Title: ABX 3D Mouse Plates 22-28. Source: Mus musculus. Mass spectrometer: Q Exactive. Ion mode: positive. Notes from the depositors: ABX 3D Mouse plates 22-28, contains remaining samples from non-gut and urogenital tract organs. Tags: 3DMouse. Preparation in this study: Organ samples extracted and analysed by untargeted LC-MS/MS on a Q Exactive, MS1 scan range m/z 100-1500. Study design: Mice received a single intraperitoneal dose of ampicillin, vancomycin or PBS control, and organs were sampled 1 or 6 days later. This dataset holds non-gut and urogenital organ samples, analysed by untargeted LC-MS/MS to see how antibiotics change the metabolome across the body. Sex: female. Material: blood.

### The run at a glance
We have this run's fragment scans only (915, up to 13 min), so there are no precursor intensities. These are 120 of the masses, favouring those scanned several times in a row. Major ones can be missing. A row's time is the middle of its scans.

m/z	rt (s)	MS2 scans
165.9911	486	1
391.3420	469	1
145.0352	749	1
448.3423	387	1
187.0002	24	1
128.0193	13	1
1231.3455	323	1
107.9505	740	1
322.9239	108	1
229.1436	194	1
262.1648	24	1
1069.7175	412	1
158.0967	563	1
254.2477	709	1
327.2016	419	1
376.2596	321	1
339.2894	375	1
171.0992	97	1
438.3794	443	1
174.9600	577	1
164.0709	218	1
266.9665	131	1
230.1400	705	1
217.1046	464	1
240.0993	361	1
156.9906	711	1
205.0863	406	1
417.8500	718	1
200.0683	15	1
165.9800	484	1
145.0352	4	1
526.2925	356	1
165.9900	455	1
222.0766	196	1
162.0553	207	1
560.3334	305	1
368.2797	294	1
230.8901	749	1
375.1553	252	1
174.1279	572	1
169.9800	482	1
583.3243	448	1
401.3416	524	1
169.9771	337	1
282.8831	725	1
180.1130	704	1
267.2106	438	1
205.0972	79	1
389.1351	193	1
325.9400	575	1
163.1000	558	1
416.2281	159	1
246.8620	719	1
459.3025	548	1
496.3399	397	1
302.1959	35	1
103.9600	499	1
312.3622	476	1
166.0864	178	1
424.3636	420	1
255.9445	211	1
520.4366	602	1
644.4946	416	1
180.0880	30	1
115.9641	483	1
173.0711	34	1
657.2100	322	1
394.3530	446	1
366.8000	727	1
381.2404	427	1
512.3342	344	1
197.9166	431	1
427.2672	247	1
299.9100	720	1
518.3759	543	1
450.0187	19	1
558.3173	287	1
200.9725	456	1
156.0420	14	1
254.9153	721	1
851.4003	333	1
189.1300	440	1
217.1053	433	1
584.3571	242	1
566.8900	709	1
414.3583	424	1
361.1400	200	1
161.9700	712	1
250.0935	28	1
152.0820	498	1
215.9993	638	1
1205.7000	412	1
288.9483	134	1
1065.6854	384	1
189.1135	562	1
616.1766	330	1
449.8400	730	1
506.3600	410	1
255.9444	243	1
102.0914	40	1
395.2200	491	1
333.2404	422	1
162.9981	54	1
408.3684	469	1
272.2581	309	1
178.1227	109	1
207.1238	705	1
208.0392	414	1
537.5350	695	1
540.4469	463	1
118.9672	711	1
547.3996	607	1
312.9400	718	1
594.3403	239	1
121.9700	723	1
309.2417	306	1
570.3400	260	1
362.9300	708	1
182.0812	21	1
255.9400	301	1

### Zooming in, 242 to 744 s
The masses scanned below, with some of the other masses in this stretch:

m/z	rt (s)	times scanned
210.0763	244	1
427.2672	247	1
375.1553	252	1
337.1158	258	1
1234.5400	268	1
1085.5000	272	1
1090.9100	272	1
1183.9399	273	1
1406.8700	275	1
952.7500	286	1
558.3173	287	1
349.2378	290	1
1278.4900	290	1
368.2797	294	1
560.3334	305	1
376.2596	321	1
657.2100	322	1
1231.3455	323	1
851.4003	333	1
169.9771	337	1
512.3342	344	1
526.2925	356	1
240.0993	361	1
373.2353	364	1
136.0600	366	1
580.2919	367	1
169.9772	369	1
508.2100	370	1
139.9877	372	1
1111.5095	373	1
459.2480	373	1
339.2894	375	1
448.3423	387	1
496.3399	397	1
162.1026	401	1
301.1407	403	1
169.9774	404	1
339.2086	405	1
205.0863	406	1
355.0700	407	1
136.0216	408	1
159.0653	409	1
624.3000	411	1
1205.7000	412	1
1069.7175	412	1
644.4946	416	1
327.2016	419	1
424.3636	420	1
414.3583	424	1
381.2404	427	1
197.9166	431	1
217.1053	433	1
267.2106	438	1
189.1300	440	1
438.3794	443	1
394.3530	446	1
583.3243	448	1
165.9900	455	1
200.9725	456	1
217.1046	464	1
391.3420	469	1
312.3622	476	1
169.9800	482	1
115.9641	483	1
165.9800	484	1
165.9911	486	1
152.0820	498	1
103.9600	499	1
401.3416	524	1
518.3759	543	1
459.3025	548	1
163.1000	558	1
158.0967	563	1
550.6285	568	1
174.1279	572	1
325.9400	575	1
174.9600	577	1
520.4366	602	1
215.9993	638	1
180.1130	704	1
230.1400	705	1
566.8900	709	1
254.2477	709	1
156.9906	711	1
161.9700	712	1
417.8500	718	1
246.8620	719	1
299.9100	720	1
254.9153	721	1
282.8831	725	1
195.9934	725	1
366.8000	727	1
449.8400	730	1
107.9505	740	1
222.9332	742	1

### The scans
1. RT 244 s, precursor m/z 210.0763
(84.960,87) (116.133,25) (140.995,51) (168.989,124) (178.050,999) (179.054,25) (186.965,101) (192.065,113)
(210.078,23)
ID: Tentative composition C10H12NO4+. Class: Benzene and substituted derivatives.
Assigned peaks: 210.078 precursor | 192.065 C10H10NO3+ (H2O lost) | 178.050 C9H8NO3+ (CH4O lost)

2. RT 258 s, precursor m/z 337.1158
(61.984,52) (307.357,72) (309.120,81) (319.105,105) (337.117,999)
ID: C17H18N2NaO4+; most likely C17H18N2O4 as [M+Na]+. No structure assigned. Another ion of the same compound would help confirm this.
Assigned peaks: 337.117 precursor | 319.105 C17H16N2NaO3+ (H2O lost) | 309.120 C16H18N2NaO3+ (CO lost)

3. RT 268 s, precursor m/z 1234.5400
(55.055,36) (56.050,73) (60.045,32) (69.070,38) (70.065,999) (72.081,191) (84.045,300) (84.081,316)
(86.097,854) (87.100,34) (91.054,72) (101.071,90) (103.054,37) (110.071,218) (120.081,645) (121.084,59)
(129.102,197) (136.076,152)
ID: Tentative composition C66H82Cl2N7O12+.
Assigned peaks: 136.076 C8H10NO+ | 129.102 C6H13N2O+ | 120.081 C8H10N+ | 110.071 C5H8N3+ | 101.071 C4H9N2O+ | 91.054 C7H7+ | 86.097 C5H12N+ | 84.081 C5H10N+ | 84.045 C4H6NO+ | 72.081 C4H10N+ | 70.065 C4H8N+ | 56.050 C3H6N+

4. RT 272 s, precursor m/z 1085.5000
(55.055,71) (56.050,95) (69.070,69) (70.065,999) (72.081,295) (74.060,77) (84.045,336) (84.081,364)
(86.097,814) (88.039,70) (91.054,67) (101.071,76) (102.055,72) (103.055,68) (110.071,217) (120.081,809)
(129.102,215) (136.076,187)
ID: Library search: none. Formula: undetermined. Small ions: 136.076 C8H10NO+, 129.102 C6H13N2O+, 120.081 C8H10N+, 110.071 C5H8N3+, 103.055 C8H7+, 102.055 C4H8NO2+, 101.071 C4H9N2O+, 91.054 C7H7+, 88.039 C3H6NO2+, 86.097 C5H12N+, 84.081 C5H10N+, 84.045 C4H6NO+, 74.060 C3H8NO+, 72.081 C4H10N+, 70.065 C4H8N+, 69.070 C5H9+, 56.050 C3H6N+, 55.055 C4H7+.

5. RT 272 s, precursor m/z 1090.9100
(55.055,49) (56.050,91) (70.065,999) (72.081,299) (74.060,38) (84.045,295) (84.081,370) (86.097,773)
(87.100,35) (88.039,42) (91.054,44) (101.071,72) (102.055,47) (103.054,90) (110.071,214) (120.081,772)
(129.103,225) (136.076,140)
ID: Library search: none. Formula: undetermined. Small ions: 136.076 C8H10NO+, 129.103 C6H13N2O+, 120.081 C8H10N+, 110.071 C5H8N3+, 103.054 C8H7+, 101.071 C4H9N2O+, 86.097 C5H12N+, 84.081 C5H10N+, 84.045 C4H6NO+, 72.081 C4H10N+, 70.065 C4H8N+, 56.050 C3H6N+.

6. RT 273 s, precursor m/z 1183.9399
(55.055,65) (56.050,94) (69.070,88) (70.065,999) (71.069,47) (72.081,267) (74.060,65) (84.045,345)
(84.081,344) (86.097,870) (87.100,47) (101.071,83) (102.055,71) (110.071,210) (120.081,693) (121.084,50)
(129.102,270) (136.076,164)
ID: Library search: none. Formula: undetermined. Small ions: 136.076 C8H10NO+, 129.102 C6H13N2O+, 120.081 C8H10N+, 110.071 C5H8N3+, 102.055 C4H8NO2+, 101.071 C4H9N2O+, 86.097 C5H12N+, 84.081 C5H10N+, 84.045 C4H6NO+, 74.060 C3H8NO+, 72.081 C4H10N+, 70.065 C4H8N+, 69.070 C5H9+, 56.050 C3H6N+, 55.055 C4H7+.

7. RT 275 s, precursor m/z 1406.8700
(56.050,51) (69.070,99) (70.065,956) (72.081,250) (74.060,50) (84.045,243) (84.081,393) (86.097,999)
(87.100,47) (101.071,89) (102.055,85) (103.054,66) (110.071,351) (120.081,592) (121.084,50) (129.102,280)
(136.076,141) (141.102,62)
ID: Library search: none. Formula: undetermined. Small ions: 141.102 C7H13N2O+, 136.076 C8H10NO+, 129.102 C6H13N2O+, 120.081 C8H10N+, 110.071 C5H8N3+, 103.054 C8H7+, 102.055 C4H8NO2+, 101.071 C4H9N2O+, 86.097 C5H12N+, 84.081 C5H10N+, 84.045 C4H6NO+, 72.081 C4H10N+, 70.065 C4H8N+, 69.070 C5H9+, 56.050 C3H6N+.

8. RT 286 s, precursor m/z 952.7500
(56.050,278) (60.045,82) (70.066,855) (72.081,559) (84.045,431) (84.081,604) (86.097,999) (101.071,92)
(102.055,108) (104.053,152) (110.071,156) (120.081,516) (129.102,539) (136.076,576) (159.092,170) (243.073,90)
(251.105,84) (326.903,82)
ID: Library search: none. Formula: undetermined. Small ions: 159.092 C10H11N2+, 136.076 C8H10NO+, 129.102 C6H13N2O+, 120.081 C8H10N+, 110.071 C5H8N3+, 102.055 C4H8NO2+, 101.071 C4H9N2O+, 86.097 C5H12N+, 84.081 C5H10N+, 84.045 C4H6NO+, 72.081 C4H10N+, 70.066 C4H8N+, 60.045 C2H6NO+, 56.050 C3H6N+.

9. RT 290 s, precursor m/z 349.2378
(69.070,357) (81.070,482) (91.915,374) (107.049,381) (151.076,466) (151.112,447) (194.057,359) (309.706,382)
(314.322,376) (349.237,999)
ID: Tentative composition C21H33O4+.
Assigned peaks: 349.237 precursor | 194.057 C10H10O4+• | 151.112 C10H15O+ | 151.076 C9H11O2+ | 107.049 C7H7O+ | 81.070 C6H9+ | 69.070 C5H9+
Ranked candidates for C21H32O4 [M+H]+: CCCCCc1cc(OC)c(C2CCCCC2C(=O)OC)c(OC)c1, p=16% | CCc1c(O)cc2c(c1C(CC)CC)OC(C)(CCC(=O)OC)CC2, p=4% | not listed, p=80%

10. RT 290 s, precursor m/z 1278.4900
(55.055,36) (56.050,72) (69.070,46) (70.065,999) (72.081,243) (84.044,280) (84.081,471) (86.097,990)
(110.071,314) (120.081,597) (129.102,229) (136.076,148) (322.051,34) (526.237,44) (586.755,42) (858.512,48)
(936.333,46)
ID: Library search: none. Formula: undetermined. Small ions: 136.076 C8H10NO+, 129.102 C6H13N2O+, 120.081 C8H10N+, 110.071 C5H8N3+, 86.097 C5H12N+, 84.081 C5H10N+, 84.044 C4H6NO+, 72.081 C4H10N+, 70.065 C4H8N+, 56.050 C3H6N+.

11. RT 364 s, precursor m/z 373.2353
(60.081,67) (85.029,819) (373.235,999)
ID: Tentative composition C21H34NaO4+. Another ion of the same compound would help confirm this.
Assigned peaks: 373.235 precursor | 85.029 C4H5O2+

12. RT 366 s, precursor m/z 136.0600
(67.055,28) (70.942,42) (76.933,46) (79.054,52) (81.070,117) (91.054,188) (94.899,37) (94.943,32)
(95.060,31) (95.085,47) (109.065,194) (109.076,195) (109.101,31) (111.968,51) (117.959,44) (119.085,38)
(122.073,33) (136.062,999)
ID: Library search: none. Formula: undetermined. Small ions: 67.055 C5H7+.

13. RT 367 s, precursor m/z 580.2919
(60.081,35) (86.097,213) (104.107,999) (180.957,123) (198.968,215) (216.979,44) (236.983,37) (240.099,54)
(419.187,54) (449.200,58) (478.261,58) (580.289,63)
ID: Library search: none. Candidate ion formulas, none certain: C28H47NNaO8S+ 0.17. Small ions: 104.107 C5H14NO+, 86.097 C5H12N+.

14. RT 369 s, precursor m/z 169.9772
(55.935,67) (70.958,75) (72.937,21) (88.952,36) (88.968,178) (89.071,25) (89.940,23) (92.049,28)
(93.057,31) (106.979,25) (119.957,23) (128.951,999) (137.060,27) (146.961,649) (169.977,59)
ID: Reads as inorganic or metal-containing ion.

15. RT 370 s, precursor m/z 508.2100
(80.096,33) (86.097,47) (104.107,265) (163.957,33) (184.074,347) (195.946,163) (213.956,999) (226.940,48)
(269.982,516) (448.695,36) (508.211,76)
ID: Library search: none. Candidate ion formulas, none certain: C18H35N3NaO12+ 0.14. Small ions: 104.107 C5H14NO+.

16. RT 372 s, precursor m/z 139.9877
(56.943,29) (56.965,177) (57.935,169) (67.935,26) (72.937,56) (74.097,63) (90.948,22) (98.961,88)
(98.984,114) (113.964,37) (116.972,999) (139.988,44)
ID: Reads as inorganic or metal-containing ion.

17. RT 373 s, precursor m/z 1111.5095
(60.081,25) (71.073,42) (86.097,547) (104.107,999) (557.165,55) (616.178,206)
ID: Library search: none. Formula: undetermined. Small ions: 104.107 C5H14NO+, 86.097 C5H12N+.

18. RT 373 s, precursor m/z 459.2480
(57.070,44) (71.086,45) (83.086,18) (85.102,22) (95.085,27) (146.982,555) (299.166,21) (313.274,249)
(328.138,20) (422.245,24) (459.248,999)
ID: Tentative composition C21H41NaO7P+.
Assigned peaks: 459.248 precursor | 313.274 C19H37O3+ | 146.982 C2H5NaO4P+ | 95.085 C7H11+ | 71.086 C5H11+ | 57.070 C4H9+
Ranked candidates for C21H41O7P [M+Na]+: CCCCCCCCCCCCCCCC(=O)OCC(O)COP1(=O)OCCO1 (in silico), p=12% | not listed, p=88%

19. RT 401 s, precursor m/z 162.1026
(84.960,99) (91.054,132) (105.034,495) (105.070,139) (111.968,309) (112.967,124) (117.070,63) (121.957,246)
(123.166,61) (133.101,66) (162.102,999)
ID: Reads as inorganic or metal-containing ion. A better scan would help confirm this.

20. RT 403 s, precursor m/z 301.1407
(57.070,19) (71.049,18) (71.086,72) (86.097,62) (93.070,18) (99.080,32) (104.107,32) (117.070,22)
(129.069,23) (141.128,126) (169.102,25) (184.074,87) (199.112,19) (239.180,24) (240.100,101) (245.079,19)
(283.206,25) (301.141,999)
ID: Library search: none. Formula: undetermined. Precursor loses C4H8 to 245.079. Small ions: 141.128 C9H17O+, 129.069 C10H9+, 117.070 C9H9+, 104.107 C5H14NO+, 99.080 C6H11O+, 93.070 C7H9+, 86.097 C5H12N+, 71.086 C5H11+, 71.049 C4H7O+, 57.070 C4H9+.

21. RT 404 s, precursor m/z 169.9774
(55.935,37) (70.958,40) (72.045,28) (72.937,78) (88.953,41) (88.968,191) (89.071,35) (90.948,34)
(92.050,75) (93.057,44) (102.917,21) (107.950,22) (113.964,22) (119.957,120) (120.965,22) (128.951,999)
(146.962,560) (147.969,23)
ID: Reads as inorganic or metal-containing ion.

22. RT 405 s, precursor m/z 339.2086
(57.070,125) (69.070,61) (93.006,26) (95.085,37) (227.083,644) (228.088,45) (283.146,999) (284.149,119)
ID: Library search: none. Candidate ion formulas, none certain: C19H32O3P+ 0.22; C20H32ClO2+ 0.12. Precursor loses C4H8 to 283.146. Small ions: 69.070 C5H9+, 57.070 C4H9+.

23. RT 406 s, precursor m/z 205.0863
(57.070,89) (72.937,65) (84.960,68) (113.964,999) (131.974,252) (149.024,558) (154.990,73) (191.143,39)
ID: The ion is C12H13O3+. Some main peaks are unassigned, so the spectrum may be mixed.

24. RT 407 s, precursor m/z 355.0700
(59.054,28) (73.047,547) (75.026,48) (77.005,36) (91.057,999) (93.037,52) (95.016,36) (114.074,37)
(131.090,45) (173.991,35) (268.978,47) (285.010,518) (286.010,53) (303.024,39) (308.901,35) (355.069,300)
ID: Reads as siloxane background ion.

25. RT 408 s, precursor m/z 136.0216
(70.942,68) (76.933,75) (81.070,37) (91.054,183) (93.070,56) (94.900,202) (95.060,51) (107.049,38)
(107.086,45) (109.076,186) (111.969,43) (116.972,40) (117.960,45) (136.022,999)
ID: Reads as inorganic or metal-containing ion. A better scan would help confirm this.

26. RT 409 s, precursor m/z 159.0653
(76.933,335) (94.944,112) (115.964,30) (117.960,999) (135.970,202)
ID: Reads as inorganic or metal-containing ion.

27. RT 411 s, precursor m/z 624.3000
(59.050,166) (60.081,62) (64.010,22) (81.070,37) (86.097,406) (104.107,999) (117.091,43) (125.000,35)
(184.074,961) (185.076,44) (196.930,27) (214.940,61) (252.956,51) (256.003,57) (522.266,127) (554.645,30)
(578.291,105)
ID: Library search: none. Formula: undetermined. Small ions: 104.107 C5H14NO+, 86.097 C5H12N+, 60.081 C3H10N+, 59.050 C3H7O+.

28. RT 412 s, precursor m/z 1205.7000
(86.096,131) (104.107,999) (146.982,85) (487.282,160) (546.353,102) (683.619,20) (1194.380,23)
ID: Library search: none. Formula: undetermined. Small ions: 104.107 C5H14NO+, 86.096 C5H12N+.

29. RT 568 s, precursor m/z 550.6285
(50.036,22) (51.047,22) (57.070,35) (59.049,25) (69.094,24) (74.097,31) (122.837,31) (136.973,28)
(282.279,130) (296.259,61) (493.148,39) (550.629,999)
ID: Tentative composition C38H80N+.

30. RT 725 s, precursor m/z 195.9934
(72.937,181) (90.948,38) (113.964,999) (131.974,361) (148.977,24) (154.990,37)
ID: Reads as inorganic or metal-containing ion.

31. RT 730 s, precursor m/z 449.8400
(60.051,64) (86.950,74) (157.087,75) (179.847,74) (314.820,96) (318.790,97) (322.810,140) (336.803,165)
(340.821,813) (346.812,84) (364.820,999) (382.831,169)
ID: Reads as inorganic or metal-containing ion.

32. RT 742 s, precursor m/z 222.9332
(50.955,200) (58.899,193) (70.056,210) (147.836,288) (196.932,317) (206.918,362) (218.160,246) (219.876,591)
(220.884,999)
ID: Reads as inorganic or metal-containing ion.

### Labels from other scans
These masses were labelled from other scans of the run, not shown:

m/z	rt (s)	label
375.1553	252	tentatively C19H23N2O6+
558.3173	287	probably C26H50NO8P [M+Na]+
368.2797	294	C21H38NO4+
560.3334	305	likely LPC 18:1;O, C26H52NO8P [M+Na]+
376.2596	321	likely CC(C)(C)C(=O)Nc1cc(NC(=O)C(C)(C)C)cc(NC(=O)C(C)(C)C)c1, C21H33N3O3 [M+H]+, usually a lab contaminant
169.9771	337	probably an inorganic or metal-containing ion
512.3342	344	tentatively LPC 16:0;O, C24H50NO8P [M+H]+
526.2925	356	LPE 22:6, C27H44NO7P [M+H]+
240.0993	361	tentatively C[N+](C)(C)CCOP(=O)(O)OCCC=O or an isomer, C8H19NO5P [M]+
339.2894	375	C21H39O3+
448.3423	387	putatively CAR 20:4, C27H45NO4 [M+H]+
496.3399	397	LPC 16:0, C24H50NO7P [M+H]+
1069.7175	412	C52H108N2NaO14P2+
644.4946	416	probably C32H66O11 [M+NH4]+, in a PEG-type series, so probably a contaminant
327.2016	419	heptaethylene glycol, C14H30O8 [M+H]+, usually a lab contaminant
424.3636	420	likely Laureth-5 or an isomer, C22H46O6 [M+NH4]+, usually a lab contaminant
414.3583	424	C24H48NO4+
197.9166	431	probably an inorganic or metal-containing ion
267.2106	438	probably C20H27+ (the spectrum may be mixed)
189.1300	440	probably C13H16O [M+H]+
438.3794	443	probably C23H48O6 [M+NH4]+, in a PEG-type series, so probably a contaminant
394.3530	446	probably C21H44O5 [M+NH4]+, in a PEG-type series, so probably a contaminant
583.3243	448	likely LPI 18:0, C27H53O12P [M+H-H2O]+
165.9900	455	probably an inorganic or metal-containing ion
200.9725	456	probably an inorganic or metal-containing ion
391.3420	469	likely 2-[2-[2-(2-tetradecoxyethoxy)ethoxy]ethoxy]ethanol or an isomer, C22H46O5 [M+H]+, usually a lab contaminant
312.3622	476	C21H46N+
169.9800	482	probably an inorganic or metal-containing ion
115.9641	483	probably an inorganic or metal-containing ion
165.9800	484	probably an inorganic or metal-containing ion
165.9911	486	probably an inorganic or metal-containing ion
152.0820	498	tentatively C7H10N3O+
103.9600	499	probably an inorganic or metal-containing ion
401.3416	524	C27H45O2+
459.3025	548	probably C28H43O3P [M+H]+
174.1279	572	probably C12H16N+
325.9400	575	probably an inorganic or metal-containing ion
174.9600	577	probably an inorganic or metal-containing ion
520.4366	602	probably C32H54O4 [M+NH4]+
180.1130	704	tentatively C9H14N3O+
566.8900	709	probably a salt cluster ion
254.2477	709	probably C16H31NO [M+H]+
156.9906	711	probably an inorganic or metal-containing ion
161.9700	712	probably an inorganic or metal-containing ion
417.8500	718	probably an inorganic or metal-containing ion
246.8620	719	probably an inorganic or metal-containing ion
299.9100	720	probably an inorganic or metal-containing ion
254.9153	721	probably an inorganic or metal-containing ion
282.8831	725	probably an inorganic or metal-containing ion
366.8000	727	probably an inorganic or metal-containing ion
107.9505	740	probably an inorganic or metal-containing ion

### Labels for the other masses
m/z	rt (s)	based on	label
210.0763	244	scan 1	tentatively C10H12NO4+
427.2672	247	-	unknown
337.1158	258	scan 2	probably C17H18N2O4 [M+Na]+
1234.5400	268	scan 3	tentatively C66H82Cl2N7O12+
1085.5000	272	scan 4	unknown
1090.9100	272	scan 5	unknown
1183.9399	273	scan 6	unknown
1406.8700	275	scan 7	unknown
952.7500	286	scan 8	unknown
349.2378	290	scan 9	tentatively C21H33O4+
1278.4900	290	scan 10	unknown
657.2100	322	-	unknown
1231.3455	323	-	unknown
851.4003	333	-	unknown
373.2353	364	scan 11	tentatively C21H34NaO4+
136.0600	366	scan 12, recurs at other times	unknown (perhaps background, or a peak's tail)
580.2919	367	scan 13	unknown
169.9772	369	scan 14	probably an inorganic or metal-containing ion
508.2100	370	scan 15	unknown
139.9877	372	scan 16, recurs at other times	probably an inorganic or metal-containing ion (perhaps background, or a peak's tail)
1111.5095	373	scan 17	unknown
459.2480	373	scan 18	tentatively C21H41NaO7P+
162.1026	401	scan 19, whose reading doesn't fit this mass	unknown
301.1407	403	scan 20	unknown
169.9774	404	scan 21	probably an inorganic or metal-containing ion
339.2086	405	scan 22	unknown
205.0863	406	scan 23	probably C12H13O3+ (the spectrum may be mixed)
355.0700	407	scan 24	probably a siloxane background ion
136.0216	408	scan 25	probably an inorganic or metal-containing ion
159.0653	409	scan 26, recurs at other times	probably an inorganic or metal-containing ion (perhaps background, or a peak's tail)
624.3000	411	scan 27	unknown
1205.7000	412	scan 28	unknown
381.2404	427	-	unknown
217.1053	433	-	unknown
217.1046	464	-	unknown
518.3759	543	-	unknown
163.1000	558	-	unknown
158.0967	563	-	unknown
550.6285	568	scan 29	tentatively C38H80N+
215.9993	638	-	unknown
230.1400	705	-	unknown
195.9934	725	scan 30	probably an inorganic or metal-containing ion
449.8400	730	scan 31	probably an inorganic or metal-containing ion
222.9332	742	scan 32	probably an inorganic or metal-containing ion